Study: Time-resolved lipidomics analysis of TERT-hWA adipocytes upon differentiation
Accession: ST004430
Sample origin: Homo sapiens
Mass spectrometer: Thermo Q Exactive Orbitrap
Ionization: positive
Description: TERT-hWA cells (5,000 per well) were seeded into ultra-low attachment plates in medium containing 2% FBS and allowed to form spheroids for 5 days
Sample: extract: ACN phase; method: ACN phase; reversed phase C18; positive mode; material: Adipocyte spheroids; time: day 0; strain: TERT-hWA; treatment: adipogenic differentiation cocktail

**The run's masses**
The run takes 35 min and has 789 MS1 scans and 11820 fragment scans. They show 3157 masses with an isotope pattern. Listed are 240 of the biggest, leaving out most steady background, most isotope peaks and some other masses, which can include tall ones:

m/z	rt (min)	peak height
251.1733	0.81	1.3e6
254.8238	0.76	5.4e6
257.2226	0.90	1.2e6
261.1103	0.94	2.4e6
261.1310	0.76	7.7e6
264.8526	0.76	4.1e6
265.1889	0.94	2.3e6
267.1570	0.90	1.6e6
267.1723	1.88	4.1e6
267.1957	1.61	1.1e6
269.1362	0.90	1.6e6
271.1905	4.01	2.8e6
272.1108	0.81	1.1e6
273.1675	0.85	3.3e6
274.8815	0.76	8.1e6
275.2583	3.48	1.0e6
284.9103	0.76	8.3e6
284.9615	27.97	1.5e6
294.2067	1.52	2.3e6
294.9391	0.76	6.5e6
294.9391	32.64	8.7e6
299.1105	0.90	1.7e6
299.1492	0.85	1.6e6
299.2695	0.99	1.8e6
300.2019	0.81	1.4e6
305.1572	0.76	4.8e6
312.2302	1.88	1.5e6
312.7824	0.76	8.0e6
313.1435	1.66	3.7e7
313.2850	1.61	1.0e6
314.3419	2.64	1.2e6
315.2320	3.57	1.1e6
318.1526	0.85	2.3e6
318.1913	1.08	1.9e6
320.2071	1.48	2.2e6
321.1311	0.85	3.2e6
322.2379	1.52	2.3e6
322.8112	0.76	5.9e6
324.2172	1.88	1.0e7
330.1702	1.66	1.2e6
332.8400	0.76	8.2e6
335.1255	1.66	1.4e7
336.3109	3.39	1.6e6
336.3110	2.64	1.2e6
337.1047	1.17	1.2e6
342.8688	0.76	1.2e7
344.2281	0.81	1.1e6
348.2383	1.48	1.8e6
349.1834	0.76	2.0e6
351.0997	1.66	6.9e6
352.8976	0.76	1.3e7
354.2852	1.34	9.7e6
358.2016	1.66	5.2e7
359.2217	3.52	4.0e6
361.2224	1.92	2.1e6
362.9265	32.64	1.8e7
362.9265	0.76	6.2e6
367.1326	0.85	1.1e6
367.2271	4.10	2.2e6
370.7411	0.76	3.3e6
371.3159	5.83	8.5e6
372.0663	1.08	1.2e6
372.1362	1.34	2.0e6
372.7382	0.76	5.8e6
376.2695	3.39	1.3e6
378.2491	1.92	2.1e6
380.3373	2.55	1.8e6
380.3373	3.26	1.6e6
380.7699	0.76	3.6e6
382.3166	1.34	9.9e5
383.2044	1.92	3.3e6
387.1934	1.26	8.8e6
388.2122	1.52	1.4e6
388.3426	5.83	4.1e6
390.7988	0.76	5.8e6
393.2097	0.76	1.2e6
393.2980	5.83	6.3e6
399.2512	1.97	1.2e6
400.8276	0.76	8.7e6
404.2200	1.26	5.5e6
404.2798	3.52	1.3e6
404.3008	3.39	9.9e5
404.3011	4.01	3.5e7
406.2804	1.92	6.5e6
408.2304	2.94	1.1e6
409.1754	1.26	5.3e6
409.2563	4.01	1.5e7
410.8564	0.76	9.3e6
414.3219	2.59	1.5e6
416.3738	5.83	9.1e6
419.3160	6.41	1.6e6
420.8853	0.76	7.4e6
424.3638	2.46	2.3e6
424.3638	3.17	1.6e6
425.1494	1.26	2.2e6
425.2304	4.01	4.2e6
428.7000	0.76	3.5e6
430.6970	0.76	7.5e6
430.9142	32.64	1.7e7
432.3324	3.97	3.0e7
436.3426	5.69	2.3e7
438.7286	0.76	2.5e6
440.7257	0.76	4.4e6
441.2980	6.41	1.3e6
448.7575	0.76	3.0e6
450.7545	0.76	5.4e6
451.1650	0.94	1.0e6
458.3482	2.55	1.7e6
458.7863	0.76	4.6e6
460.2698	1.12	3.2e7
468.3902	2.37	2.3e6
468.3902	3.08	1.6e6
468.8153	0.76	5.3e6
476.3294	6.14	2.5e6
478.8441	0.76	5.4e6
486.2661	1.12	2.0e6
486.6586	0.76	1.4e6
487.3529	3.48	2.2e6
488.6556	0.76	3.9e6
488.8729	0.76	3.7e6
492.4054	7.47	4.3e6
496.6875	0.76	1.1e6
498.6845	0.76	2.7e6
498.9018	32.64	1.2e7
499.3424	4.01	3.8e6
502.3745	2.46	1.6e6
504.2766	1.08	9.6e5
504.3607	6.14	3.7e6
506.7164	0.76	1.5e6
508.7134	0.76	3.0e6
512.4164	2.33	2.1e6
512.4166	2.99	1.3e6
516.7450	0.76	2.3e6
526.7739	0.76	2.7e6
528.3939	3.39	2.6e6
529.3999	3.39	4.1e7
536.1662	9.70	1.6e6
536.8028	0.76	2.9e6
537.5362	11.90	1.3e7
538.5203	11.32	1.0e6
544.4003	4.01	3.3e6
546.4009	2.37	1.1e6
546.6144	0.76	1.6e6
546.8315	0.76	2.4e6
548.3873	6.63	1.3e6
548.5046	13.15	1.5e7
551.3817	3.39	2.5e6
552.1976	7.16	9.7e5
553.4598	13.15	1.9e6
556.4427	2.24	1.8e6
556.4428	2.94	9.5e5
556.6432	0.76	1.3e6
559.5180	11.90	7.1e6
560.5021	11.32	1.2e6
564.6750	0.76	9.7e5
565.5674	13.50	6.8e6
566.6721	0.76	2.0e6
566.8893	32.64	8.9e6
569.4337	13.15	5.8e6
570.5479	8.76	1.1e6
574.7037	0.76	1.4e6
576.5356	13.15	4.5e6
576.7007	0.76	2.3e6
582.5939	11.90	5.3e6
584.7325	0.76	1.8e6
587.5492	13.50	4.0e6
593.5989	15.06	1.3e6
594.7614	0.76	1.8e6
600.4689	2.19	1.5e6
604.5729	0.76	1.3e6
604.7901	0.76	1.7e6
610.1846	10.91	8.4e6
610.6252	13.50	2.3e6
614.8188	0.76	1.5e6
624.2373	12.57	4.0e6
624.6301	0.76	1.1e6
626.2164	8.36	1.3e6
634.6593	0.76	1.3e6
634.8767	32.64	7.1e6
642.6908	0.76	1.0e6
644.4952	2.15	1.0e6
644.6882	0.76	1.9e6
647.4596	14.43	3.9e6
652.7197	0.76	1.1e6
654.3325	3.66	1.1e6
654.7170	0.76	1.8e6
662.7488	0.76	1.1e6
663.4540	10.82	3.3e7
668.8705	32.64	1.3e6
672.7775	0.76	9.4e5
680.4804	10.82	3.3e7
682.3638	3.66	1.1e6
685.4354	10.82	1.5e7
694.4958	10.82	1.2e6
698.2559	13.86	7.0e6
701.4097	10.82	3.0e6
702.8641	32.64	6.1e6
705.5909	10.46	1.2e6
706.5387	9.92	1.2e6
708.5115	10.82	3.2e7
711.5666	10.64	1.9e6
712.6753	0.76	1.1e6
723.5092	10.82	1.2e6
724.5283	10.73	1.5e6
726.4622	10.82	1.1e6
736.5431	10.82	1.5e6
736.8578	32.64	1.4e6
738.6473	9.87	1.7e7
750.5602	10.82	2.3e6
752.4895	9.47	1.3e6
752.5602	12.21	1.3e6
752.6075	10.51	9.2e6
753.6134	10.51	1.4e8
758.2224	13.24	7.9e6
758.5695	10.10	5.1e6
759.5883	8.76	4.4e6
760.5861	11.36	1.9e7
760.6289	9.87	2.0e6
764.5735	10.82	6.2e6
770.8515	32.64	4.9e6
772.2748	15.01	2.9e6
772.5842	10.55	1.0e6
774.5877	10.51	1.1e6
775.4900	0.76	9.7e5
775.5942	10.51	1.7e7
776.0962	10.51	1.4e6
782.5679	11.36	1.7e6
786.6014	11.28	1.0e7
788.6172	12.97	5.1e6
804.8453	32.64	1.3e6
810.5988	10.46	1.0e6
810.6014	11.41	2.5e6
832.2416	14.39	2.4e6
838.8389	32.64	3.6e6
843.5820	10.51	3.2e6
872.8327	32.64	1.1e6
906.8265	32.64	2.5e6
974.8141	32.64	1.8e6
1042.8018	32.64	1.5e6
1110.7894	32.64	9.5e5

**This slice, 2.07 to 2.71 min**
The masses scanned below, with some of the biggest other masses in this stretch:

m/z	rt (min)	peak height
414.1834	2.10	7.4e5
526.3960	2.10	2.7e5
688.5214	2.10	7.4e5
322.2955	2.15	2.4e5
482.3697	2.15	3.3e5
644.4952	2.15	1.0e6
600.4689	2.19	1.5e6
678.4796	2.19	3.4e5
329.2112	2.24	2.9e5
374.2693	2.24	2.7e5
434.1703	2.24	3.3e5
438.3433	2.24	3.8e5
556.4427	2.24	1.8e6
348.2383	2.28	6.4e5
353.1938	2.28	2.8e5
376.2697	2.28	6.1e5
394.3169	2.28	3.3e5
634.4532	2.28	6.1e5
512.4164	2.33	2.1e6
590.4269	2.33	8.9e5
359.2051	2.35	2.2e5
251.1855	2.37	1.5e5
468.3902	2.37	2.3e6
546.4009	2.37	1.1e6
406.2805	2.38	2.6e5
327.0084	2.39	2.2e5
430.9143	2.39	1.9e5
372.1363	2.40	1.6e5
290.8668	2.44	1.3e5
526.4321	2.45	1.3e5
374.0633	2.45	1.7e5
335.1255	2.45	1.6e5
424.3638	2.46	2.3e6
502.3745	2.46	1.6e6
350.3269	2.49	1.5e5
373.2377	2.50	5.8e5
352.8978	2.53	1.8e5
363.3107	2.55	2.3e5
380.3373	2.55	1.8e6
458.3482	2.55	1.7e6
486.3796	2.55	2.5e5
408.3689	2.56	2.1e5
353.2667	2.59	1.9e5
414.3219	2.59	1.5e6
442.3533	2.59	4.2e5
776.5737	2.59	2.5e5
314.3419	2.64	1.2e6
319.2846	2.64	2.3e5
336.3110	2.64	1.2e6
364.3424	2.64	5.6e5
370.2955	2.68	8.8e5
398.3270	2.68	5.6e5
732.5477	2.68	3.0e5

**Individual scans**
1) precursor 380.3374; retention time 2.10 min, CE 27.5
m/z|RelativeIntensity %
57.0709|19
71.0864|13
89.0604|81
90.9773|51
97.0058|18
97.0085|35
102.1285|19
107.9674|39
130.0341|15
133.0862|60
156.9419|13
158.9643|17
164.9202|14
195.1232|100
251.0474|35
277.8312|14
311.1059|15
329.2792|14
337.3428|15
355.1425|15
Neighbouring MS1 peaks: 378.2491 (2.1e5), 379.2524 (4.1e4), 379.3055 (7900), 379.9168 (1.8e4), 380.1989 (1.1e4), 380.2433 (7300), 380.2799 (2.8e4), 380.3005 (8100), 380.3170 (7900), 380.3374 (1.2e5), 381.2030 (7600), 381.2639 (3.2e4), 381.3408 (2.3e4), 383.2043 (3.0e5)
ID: Composition C20H46NO5+; not identified further. This scan alone may not settle the call. Much of the strong signal is not assigned to this ion.

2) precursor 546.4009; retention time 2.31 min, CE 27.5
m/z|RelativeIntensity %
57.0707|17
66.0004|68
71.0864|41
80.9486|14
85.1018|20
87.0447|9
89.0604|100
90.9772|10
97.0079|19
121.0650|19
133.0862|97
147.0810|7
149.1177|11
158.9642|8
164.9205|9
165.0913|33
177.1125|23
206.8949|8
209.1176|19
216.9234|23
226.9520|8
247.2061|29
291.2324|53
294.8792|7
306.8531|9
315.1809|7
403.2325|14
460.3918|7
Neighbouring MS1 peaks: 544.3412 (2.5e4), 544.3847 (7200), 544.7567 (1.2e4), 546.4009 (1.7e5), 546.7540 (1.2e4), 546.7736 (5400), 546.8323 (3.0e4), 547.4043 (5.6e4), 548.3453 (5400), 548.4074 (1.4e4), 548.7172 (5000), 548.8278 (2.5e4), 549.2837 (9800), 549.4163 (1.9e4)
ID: C29H56NO8+; most likely C29H52O8 as [M+NH4]+. No structure assigned. Likely class: Phenol ethers.
Peak formulas, by exact mass:
57.0707 C4H9+
71.0864 C5H11+
85.1018 C6H13+
87.0447 C4H7O2+
121.0650 C8H9O+
147.0810 C10H11O+
149.1177 C7H17O3+
165.0913 C10H13O2+
209.1176 C12H17O3+
247.2061 C17H27O+
291.2324 C19H31O2+
315.1809 C16H27O6+
403.2325 C20H35O8+
Candidates for C29H52O8 [M+NH4]+, with the chance of each:
CCCCCCCCCc1ccc(OCCOCCOCCOCCOCCOCCOCCO)cc1: 49%
CCCCCCC(C)(C)c1ccc(OCCOCCOCCOCCOCCOCCOCCO)cc1: 6%
CCC(C)CCC(CC)c1ccc(OCCOCCOCCOCCOCCOCCOCCO)cc1: 5%
CC(C)CCCCCCc1ccc(OCCOCCOCCOCCOCCOCCOCCO)cc1: 3%
not listed: 37%

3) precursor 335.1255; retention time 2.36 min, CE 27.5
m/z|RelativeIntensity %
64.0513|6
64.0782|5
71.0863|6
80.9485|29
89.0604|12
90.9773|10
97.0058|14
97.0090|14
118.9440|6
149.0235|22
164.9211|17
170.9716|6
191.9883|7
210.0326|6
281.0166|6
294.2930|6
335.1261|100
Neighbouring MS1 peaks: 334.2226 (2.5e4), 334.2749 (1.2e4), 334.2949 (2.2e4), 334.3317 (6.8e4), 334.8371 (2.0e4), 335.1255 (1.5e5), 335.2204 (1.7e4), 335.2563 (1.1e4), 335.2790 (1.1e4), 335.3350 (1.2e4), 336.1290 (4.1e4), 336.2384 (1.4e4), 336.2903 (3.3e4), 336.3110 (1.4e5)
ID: Composition C19H20NaO4+; not identified further. Another ion of the same compound would help confirm this.

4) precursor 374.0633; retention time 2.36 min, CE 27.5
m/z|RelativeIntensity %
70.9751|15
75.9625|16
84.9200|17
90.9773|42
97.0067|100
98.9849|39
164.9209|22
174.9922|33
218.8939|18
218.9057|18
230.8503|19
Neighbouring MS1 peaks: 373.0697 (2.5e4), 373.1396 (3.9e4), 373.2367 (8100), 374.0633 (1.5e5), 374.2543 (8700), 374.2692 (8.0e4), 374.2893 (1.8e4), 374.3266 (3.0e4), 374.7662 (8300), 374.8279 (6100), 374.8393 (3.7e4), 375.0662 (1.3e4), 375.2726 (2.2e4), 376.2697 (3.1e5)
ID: Likely inorganic or metal-containing ion. This scan alone may not settle the call. The spectrum may be mixed.

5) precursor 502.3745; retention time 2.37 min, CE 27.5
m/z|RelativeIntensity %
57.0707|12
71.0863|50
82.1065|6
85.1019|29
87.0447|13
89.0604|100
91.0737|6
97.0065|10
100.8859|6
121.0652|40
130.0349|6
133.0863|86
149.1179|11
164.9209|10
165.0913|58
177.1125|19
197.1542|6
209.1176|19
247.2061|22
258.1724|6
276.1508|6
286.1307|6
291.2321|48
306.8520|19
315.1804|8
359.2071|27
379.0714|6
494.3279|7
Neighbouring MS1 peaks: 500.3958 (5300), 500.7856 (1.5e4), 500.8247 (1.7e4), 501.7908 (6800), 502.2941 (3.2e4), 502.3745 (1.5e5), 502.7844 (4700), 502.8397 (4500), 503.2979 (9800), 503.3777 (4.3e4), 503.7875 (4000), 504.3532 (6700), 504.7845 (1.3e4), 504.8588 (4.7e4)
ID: [M+NH4]+ of C27H48O7; a weak lead is CCCCCCCCCc1ccc(OCCOCCOCCOCCOCCOCCO)cc1 or something close to it. Likely class: Phenol ethers.
Peak formulas, by exact mass:
57.0707 C4H9+
71.0863 C5H11+
85.1019 C6H13+
87.0447 C4H7O2+
121.0652 C8H9O+
149.1179 C7H17O3+
165.0913 C10H13O2+
197.1542 C12H21O2+
209.1176 C12H17O3+
247.2061 C17H27O+
315.1804 C16H27O6+
359.2071 C18H31O7+
Candidates for C27H48O7 [M+NH4]+, with the chance of each:
CCCCCCCCCc1ccc(OCCOCCOCCOCCOCCOCCO)cc1: 41%
CCCCCCC(C)(C)c1ccc(OCCOCCOCCOCCOCCOCCO)cc1: 15%
CCCCCCCCCc1ccccc1OCCOCCOCCOCCOCCOCCO: 5%
not listed: 39%

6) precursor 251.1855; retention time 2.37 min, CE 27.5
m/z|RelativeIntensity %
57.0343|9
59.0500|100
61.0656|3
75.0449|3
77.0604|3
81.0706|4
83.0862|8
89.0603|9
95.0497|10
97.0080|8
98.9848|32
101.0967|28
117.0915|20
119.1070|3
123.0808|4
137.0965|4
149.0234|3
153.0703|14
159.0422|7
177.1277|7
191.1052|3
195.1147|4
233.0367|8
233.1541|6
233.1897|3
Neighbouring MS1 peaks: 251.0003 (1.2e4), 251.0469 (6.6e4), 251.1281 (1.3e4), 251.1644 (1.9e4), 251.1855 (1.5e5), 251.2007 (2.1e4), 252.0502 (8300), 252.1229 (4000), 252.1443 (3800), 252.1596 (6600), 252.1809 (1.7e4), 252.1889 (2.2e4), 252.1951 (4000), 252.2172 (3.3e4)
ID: C12H27O5+; most likely C12H26O5 as [M+H]+. No structure assigned. Likely class: Organooxygen compounds.
Peak formulas, by exact mass:
57.0343 C3H5O+
59.0500 C3H7O+
81.0706 C6H9+
83.0862 C6H11+
89.0603 C4H9O2+
95.0497 C6H7O+
101.0967 C6H13O+
117.0915 C6H13O2+
Candidates for C12H26O5 [M+H]+, with the chance of each:
Tetrapropylene glycol, CC(O)COC(C)COC(C)COC(C)CO: 31%
1-[2-[2-(2-hydroxypropoxy)propoxy]propoxy]propan-2-ol, CC(O)COCC(C)OCC(C)OCC(C)O: 6%
3-[3-[3-(3-hydroxypropoxy)propoxy]propoxy]propan-1-ol, OCCCOCCCOCCCOCCCO: 5%
CC(O)COC(C)COCC(C)OCC(C)O: 3%
not listed: 55%

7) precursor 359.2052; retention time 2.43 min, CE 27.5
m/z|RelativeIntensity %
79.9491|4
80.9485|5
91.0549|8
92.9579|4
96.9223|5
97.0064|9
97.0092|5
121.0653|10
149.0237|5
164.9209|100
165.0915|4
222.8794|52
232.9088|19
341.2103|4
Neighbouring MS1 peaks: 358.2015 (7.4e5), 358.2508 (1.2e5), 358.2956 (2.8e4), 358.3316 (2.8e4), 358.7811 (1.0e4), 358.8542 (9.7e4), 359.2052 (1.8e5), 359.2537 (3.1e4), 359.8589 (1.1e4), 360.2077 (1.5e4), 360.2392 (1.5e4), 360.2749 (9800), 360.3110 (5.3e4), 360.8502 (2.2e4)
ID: Composition C21H28NO4+; not identified further. The selected precursor is its M+1 isotope peak.

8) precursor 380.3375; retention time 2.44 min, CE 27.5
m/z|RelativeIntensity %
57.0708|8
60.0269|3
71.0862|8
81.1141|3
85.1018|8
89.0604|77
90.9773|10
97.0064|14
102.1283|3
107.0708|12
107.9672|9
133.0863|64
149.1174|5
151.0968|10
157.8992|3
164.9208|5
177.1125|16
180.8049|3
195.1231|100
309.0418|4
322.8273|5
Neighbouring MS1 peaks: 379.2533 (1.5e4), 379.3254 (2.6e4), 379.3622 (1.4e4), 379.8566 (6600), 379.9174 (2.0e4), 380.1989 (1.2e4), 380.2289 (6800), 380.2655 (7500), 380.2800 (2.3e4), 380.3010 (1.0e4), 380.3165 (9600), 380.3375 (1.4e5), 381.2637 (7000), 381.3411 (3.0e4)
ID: [M+NH4]+ of C20H42O5; a weak lead is 3,6,9,12-Tetraoxatetracosan-1-ol, CCCCCCCCCCCCOCCOCCOCCOCCO or something close to it. Likely class: Organooxygen compounds.
Peak formulas, by exact mass:
57.0708 C4H9+
71.0862 C5H11+
85.1018 C6H13+
107.0708 C4H11O3+
149.1174 C7H17O3+
151.0968 C6H15O4+
195.1231 C8H19O5+

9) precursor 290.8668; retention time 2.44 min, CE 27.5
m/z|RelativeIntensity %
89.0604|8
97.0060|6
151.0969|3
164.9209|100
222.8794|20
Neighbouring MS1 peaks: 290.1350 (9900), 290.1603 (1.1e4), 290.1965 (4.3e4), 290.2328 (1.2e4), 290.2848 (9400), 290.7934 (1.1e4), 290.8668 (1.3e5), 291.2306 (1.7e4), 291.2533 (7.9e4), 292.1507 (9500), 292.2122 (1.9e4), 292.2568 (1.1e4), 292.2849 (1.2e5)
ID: Likely inorganic or metal-containing ion.

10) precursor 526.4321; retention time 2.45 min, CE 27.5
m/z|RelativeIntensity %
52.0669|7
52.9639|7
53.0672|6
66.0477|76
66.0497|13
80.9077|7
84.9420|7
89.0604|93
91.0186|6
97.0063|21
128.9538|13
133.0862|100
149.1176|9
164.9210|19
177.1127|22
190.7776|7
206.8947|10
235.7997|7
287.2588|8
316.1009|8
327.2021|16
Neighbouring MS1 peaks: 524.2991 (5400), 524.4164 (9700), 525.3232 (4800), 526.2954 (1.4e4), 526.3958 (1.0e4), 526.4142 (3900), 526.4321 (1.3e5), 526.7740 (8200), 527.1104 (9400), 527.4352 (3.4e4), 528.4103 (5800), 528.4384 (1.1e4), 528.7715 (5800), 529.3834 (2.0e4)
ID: C27H60NO8+; most likely C27H56O8 as [M+NH4]+. No structure assigned. This scan alone may not settle the call.
Peak formulas, by exact mass:
149.1176 C7H17O3+
287.2588 C17H35O3+
327.2021 C14H31O8+
Candidates for C27H56O8 [M+NH4]+, with the chance of each:
CCCCCCCCCCCCCOCCOCCOCCOCCOCCOCCOCCO: 32%
CC(C)CCCCCCCCCCOCCOCCOCCOCCOCCOCCOCCO: 5%
not listed: 63%

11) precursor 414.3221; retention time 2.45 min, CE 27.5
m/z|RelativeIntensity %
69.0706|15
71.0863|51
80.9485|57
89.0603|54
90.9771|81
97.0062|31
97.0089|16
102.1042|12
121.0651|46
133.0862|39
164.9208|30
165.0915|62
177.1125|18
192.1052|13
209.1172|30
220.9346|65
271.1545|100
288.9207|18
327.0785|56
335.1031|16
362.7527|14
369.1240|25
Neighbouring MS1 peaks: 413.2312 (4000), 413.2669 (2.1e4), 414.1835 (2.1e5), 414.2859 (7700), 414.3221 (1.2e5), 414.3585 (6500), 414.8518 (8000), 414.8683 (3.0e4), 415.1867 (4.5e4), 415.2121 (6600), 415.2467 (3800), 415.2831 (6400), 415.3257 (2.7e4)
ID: C23H44NO5+; most likely C23H40O5 as [M+NH4]+. No structure assigned.
Peak formulas, by exact mass:
69.0706 C5H9+
71.0863 C5H11+
121.0651 C8H9O+
165.0915 C10H13O2+
209.1172 C12H17O3+
271.1545 C14H23O5+

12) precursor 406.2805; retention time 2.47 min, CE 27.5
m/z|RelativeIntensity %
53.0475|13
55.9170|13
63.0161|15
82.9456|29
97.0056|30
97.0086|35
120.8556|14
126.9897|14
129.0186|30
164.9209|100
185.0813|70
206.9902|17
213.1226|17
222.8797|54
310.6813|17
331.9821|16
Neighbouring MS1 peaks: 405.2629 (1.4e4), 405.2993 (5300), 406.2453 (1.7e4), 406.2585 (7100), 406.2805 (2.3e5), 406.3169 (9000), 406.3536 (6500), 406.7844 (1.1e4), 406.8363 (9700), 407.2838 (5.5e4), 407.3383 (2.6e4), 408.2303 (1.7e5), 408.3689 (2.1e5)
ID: Ion formula probably C20H40NO7+. Much of the strong signal is not assigned to this ion.

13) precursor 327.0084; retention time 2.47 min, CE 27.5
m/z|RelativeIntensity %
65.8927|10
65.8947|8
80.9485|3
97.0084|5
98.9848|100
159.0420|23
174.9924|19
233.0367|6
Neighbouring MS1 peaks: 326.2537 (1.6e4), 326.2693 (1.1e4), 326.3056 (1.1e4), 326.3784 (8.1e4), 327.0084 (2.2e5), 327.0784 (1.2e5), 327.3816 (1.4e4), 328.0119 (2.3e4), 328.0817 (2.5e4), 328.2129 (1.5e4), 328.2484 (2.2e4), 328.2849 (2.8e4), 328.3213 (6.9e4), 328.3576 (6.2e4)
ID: Ion formula probably C9H19Cl3O4P+.

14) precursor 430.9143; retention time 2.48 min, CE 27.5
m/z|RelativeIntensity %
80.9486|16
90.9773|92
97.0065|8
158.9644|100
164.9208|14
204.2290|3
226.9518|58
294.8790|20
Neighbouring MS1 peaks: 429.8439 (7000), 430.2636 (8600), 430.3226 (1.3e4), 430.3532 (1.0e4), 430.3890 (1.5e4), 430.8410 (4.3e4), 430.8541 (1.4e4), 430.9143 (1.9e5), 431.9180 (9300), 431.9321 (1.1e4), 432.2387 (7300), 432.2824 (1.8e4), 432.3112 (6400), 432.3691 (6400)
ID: Likely salt cluster ion.

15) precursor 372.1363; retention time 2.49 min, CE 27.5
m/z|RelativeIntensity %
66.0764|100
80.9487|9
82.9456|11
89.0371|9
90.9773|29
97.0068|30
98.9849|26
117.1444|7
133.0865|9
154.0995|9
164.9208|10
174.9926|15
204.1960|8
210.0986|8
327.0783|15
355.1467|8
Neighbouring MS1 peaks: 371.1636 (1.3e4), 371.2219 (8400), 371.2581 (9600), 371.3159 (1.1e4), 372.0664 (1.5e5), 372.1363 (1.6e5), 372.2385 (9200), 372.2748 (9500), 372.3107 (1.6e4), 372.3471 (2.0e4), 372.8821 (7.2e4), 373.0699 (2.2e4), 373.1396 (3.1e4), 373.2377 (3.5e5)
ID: Low-mass fragments fit 133.0865 C6H13O3+. The spectrum may be mixed.

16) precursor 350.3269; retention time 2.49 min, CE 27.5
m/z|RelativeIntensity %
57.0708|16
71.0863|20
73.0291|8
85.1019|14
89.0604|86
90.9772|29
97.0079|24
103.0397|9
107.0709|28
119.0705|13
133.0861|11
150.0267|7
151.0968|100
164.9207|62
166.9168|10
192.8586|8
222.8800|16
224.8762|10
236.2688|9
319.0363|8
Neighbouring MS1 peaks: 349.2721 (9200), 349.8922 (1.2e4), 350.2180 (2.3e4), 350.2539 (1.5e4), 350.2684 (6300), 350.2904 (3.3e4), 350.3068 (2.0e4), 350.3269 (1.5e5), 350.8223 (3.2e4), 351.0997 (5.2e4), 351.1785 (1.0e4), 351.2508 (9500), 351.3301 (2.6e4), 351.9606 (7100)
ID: C19H44NO4+; most likely C19H40O4 as [M+NH4]+. No structure assigned.
Peak formulas, by exact mass:
57.0708 C4H9+
71.0863 C5H11+
73.0291 C3H5O2+
85.1019 C6H13+
103.0397 C4H7O3+
107.0709 C4H11O3+
119.0705 C5H11O3+
151.0968 C6H15O4+
Candidates for C19H40O4 [M+NH4]+, with the chance of each:
2-[2-(2-tridecoxyethoxy)ethoxy]ethanol, CCCCCCCCCCCCCOCCOCCOCCO: 49%
2-[2-(2-tridecan-2-yloxyethoxy)ethoxy]ethanol, CCCCCCCCCCCC(C)OCCOCCOCCO: 5%
not listed: 46%

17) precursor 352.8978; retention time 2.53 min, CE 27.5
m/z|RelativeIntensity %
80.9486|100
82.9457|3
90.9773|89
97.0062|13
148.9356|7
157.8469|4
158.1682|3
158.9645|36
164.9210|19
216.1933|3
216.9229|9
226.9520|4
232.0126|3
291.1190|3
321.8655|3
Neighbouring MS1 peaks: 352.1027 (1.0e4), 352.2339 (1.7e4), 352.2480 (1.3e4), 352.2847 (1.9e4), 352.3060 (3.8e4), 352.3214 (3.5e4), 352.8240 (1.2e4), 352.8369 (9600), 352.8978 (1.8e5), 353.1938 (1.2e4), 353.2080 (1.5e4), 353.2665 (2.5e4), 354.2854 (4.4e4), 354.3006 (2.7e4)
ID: Likely inorganic or metal-containing ion.

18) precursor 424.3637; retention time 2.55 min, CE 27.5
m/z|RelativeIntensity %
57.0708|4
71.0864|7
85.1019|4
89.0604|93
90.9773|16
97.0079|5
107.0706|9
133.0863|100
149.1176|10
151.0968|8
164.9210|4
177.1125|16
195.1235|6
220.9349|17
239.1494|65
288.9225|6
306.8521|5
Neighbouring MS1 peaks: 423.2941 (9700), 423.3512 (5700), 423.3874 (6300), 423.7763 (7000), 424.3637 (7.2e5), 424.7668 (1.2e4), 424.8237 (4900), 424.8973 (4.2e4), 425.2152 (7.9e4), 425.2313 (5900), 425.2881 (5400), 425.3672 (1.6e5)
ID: [M+NH4]+ of C22H46O6; a weak lead is Laureth-5, CCCCCCCCCCCCOCCOCCOCCOCCOCCO or something close to it. Likely class: Organooxygen compounds.
Peak formulas, by exact mass:
57.0708 C4H9+
71.0864 C5H11+
85.1019 C6H13+
107.0706 C4H11O3+
149.1176 C7H17O3+
151.0968 C6H15O4+
195.1235 C8H19O5+
239.1494 C10H23O6+

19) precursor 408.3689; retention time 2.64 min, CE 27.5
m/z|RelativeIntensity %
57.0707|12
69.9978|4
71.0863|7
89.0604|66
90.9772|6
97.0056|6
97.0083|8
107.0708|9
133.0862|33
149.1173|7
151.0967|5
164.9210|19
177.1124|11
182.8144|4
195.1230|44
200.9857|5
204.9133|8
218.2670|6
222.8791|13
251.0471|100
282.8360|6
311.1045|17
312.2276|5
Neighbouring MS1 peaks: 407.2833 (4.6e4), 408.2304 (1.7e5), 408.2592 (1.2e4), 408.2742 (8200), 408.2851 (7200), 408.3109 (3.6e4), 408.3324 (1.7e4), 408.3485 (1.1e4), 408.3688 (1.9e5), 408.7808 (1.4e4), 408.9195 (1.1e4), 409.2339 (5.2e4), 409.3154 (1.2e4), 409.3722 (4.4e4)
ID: Ion formula probably C22H50NO5+. The spectrum may be mixed.
Peak formulas, by exact mass:
57.0707 C4H9+
71.0863 C5H11+
107.0708 C4H11O3+
149.1173 C7H17O3+
151.0967 C6H15O4+
195.1230 C8H19O5+
Candidates for C22H46O5 [M+NH4]+, with the chance of each:
2-[2-[2-(2-tetradecoxyethoxy)ethoxy]ethoxy]ethanol, CCCCCCCCCCCCCCOCCOCCOCCOCCO: 39%
CCCCCCCCCCCCC(C)OCCOCCOCCOCCO (in silico): 3%
not listed: 58%

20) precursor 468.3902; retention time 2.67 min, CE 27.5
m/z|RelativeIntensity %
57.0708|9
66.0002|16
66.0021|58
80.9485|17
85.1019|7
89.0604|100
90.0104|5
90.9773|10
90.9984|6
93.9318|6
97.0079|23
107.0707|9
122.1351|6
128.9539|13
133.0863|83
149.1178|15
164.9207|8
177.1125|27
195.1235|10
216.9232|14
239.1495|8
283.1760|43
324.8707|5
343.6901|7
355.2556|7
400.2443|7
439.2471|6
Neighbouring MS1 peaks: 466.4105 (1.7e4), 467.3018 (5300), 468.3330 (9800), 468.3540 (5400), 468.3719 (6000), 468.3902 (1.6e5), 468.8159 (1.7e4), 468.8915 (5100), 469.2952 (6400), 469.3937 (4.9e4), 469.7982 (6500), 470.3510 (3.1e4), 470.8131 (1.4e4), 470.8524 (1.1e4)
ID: C24H54NO7+; most likely C24H50O7 as [M+NH4]+. No structure assigned.
Peak formulas, by exact mass:
57.0708 C4H9+
85.1019 C6H13+
107.0707 C4H11O3+
149.1178 C7H17O3+
195.1235 C8H19O5+
239.1495 C10H23O6+
283.1760 C12H27O7+
Candidates for C24H50O7 [M+NH4]+, with the chance of each:
Hexaethylene glycol monododecyl ether, CCCCCCCCCCCCOCCOCCOCCOCCOCCOCCO: 19%
not listed: 81%

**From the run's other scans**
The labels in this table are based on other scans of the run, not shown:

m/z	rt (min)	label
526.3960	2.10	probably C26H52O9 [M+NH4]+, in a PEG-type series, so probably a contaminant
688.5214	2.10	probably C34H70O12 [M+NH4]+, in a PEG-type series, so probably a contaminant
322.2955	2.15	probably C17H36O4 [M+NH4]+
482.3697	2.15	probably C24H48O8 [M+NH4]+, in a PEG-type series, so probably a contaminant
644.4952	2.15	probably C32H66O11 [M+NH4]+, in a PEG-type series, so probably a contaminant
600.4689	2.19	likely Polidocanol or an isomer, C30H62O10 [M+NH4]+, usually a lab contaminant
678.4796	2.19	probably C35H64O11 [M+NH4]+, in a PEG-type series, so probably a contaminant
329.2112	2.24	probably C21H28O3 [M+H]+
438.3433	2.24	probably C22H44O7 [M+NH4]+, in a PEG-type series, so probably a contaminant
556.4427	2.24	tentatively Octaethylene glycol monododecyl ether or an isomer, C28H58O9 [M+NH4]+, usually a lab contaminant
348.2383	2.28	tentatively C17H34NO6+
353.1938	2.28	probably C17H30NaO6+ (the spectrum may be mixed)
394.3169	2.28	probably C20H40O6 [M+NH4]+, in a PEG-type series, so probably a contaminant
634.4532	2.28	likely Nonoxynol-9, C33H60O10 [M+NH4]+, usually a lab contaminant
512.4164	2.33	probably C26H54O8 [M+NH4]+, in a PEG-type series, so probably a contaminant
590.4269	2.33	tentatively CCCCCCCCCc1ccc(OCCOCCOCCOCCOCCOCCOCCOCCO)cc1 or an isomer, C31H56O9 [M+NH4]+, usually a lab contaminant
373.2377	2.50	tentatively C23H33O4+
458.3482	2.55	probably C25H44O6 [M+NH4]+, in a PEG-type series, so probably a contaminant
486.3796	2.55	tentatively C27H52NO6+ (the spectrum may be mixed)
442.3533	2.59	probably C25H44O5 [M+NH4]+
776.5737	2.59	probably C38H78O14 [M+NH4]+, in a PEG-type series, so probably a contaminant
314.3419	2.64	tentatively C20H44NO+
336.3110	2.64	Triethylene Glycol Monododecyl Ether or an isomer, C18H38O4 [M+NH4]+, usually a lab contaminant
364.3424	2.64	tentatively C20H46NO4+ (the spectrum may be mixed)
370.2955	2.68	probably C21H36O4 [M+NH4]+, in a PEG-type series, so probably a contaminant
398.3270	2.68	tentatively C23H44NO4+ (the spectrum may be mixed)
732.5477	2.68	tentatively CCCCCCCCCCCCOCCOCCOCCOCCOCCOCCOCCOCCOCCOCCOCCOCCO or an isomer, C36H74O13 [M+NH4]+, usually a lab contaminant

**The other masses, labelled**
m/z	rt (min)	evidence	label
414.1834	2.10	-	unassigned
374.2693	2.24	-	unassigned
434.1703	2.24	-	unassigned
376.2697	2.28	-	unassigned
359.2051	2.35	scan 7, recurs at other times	perhaps an isotope peak of C21H28NO4+ (perhaps background, or a peak's tail)
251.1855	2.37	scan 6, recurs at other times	probably C12H26O5 [M+H]+ (perhaps background, or a peak's tail)
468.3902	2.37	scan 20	probably C24H50O7 [M+NH4]+, in a PEG-type series, so probably a contaminant
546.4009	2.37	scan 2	probably C29H52O8 [M+NH4]+, in a PEG-type series, so probably a contaminant
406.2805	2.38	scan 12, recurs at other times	tentatively C20H40NO7+ (the spectrum may be mixed) (perhaps background, or a peak's tail)
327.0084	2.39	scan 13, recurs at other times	tentatively C9H19Cl3O4P+ (perhaps background, or a peak's tail)
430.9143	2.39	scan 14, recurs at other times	probably a salt cluster ion (perhaps background, or a peak's tail)
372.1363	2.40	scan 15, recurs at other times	unassigned (perhaps background, or a peak's tail)
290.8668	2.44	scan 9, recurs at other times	probably an inorganic or metal-containing ion (perhaps background, or a peak's tail)
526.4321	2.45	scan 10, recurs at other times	probably C27H56O8 [M+NH4]+ (perhaps background, or a peak's tail)
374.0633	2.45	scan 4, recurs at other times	probably an inorganic or metal-containing ion (perhaps background, or a peak's tail)
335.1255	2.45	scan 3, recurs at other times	probably C19H20NaO4+ (perhaps background, or a peak's tail)
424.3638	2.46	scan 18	tentatively Laureth-5 or an isomer, C22H46O6 [M+NH4]+, usually a lab contaminant
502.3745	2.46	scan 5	tentatively CCCCCCCCCc1ccc(OCCOCCOCCOCCOCCOCCO)cc1 or an isomer, C27H48O7 [M+NH4]+, usually a lab contaminant
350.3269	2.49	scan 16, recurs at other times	probably C19H40O4 [M+NH4]+ (perhaps background, or a peak's tail)
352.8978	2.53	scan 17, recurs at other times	probably an inorganic or metal-containing ion (perhaps background, or a peak's tail)
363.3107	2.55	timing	probably [M+H]+ of the molecule that gives 380.3373 (tentatively 3,6,9,12-Tetraoxatetracosan-1-ol or an isomer), usually a lab contaminant
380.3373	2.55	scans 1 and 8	tentatively 3,6,9,12-Tetraoxatetracosan-1-ol or an isomer, C20H42O5 [M+NH4]+, usually a lab contaminant
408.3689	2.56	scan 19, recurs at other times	tentatively C22H50NO5+ (the spectrum may be mixed) (perhaps background, or a peak's tail)
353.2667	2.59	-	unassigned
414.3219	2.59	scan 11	probably C23H40O5 [M+NH4]+, in a PEG-type series, so probably a contaminant
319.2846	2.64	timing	probably [M+H]+ of the molecule that gives 336.3110 (Triethylene Glycol Monododecyl Ether or an isomer), usually a lab contaminant

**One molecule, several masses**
- At 2.55 min, 2 masses probably come from one molecule, tentatively 3,6,9,12-Tetraoxatetracosan-1-ol or an isomer (C20H42O5), usually a lab contaminant: 380.3373 [M+NH4]+ and 363.3107 [M+H]+.
- At 2.64 min, 2 masses probably come from one molecule, Triethylene Glycol Monododecyl Ether or an isomer (C18H38O4), usually a lab contaminant: 336.3110 [M+NH4]+ and 319.2846 [M+H]+.